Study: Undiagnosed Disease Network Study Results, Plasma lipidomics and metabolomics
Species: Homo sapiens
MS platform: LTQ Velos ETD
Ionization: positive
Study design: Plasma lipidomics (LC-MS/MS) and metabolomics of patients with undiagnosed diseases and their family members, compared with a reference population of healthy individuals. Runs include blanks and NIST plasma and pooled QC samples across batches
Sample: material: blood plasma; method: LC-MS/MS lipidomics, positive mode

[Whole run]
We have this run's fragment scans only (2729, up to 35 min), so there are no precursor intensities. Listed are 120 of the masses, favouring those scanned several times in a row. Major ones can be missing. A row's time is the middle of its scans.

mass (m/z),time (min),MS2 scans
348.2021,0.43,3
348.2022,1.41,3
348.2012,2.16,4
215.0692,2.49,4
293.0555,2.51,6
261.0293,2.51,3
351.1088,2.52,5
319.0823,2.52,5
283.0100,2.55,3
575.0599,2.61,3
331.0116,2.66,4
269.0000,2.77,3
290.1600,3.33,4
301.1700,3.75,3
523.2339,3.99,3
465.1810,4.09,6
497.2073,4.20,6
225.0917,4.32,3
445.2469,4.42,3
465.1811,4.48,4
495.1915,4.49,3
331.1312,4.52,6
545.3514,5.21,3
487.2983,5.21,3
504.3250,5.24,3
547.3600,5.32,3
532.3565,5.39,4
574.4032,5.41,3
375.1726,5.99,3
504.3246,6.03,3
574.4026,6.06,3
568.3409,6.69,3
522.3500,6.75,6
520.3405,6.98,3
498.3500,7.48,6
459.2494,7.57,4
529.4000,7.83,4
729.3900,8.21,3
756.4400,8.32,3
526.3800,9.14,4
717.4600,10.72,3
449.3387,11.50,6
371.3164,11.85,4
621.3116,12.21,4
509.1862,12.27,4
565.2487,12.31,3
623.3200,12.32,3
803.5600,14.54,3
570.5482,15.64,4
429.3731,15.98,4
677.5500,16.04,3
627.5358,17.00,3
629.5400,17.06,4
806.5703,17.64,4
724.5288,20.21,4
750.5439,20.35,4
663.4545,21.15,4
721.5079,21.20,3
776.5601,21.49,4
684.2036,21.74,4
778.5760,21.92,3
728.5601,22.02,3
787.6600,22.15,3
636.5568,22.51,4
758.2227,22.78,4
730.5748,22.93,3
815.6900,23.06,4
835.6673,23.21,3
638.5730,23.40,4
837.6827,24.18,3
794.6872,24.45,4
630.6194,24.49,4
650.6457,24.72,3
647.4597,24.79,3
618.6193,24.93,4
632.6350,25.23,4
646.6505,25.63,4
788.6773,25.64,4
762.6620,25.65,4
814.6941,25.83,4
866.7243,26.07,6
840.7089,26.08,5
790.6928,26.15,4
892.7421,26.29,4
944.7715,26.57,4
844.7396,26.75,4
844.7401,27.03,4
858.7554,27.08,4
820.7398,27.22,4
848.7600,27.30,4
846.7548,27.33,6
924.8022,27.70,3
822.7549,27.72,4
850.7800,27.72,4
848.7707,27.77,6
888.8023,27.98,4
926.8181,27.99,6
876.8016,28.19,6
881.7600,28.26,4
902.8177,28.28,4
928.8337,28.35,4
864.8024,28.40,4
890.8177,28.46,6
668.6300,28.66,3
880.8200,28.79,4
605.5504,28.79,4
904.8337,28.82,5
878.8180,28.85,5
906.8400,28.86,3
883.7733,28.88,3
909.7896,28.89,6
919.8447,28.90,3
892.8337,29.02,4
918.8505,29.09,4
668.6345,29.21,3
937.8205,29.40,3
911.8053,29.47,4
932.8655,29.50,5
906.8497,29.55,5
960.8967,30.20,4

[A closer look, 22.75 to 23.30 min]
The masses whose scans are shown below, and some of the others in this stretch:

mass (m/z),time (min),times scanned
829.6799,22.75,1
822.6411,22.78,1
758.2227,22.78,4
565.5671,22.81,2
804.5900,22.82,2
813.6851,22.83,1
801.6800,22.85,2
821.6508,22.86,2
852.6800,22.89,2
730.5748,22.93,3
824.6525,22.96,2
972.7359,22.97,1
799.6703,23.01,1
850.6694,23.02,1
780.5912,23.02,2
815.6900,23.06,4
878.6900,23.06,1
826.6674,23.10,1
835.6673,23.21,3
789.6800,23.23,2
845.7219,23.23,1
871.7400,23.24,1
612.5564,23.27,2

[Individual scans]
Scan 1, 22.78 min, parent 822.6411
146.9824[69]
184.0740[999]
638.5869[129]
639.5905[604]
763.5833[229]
Tentatively the lipid PC O-40:5 (C48H88NO7P, [M+H]+).
Fragment ions: m/z 638.5869 C43H76NO2+; m/z 184.0740 C5H15NO4P+

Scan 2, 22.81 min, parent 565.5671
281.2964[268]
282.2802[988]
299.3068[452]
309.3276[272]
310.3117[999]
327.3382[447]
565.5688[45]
[M+H]+ of C36H72N2O2; probably N-[2-(hexadecanoylamino)ethyl]octadecanamide, CCCCCCCCCCCCCCCCCC(=O)NCCNC(=O)CCCCCCCCCCCCCCC or a near isomer. Class: Fatty Acyls.
Fragment ions: m/z 565.5688 C36H73N2O2+ precursor; m/z 327.3382 C20H43N2O+; m/z 310.3117 C20H40NO+; m/z 309.3276 C20H41N2+; m/z 299.3068 C18H39N2O+; m/z 282.2802 C18H36NO+; m/z 281.2964 C18H37N2+

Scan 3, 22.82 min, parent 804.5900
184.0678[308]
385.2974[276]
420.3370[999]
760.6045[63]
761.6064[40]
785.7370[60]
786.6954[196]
Composition C47H83NO7P+; not identified further. Class: Glycerophospholipids. A better scan would help confirm this.
Fragment ions: m/z 760.6045 C46H83NO5P+ (loss of CO2)

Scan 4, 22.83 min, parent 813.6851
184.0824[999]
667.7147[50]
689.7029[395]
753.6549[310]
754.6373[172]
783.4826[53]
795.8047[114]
Ion formula probably C47H94N2O6P+.

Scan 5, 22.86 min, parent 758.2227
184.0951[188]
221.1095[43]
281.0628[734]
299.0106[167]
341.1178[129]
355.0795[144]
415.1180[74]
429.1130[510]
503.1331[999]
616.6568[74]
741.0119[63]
Reads as siloxane background ion. A better scan would help confirm this.

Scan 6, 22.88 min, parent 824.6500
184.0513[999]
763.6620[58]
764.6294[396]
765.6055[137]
Tentatively the lipid PC 40:2 (C48H92NO8P, [M+H-H2O]+). A better scan would help confirm this.
Fragment ions: m/z 765.6055 C45H84NO6P+•; m/z 764.6294 C46H87NO5P+ (loss of C2H4O2); m/z 184.0513 C12H8O2+•

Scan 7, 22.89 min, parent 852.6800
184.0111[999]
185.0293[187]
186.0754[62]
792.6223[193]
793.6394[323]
Ion formula probably C50H95NO7P+. A better scan would help confirm this.

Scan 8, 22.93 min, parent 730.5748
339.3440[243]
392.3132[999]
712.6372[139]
Composition C41H81NO7P+; not identified further. A better scan would help confirm this.

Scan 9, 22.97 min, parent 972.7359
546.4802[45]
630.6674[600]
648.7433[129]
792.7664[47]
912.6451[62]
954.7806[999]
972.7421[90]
Composition C54H102NO13+; not identified further. A better scan would help confirm this. Much of the strong signal is not assigned to this ion.

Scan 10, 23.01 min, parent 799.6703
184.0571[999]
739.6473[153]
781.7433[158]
Ion formula probably C46H92N2O6P+. A better scan would help confirm this. Much of the strong signal is not assigned to this ion.

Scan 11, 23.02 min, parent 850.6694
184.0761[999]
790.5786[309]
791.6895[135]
Probably PC O-42:5, C50H92NO7P, as [M+H]+.
Fragment ions: m/z 184.0761 C12H10NO+

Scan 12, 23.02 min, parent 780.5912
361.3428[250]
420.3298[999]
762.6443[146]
Ion formula probably C45H83NO7P+.

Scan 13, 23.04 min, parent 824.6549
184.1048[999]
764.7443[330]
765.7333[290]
Ion formula probably C48H91NO7P+. A better scan would help confirm this. Much of the strong signal is not assigned to this ion.

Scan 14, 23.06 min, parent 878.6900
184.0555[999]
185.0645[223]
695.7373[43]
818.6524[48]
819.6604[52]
Ion formula probably C52H95NO7P+. What was isolated is the M+2 isotope of that ion.

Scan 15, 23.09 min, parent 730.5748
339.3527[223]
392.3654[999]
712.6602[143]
Ion formula probably C41H81NO7P+. Class: Glycerophospholipids.

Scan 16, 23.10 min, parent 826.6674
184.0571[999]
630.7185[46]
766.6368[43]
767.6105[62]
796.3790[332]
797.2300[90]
Ion formula probably C48H93NO7P+. A better scan would help confirm this.

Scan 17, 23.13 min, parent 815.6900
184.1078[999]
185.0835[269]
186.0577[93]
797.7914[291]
Ion formula probably C47H94N2O6P+. What was isolated is the M+2 isotope of that ion.

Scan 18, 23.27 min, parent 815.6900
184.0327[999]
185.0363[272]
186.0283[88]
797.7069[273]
Ion formula probably C47H94N2O6P+. What was isolated is the M+2 isotope of that ion.

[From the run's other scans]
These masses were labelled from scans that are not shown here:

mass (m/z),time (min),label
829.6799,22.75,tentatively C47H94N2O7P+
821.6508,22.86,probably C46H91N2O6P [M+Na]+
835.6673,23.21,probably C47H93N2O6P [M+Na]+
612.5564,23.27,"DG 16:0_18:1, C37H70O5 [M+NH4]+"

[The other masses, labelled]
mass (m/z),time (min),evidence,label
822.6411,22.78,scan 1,"tentatively PC O-40:5, C48H88NO7P [M+H]+"
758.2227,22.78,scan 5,probably a siloxane background ion
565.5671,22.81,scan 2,"likely N-[2-(hexadecanoylamino)ethyl]octadecanamide or an isomer, C36H72N2O2 [M+H]+, usually a lab contaminant"
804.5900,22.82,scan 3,probably C47H83NO7P+
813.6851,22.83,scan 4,tentatively C47H94N2O6P+
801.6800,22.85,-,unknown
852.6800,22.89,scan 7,tentatively C50H95NO7P+
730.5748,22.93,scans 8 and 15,probably C41H81NO7P+
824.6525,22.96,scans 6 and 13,"tentatively PC 40:2, C48H92NO8P [M+H-H2O]+"
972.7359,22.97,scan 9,probably C54H102NO13+ (the spectrum may be mixed)
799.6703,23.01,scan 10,tentatively C46H92N2O6P+ (the spectrum may be mixed)
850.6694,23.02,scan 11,"likely PC O-42:5, C50H92NO7P [M+H]+"
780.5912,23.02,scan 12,tentatively C45H83NO7P+
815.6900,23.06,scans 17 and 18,perhaps an isotope peak of C47H94N2O6P+
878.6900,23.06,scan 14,perhaps an isotope peak of C52H95NO7P+
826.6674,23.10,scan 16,tentatively C48H93NO7P+
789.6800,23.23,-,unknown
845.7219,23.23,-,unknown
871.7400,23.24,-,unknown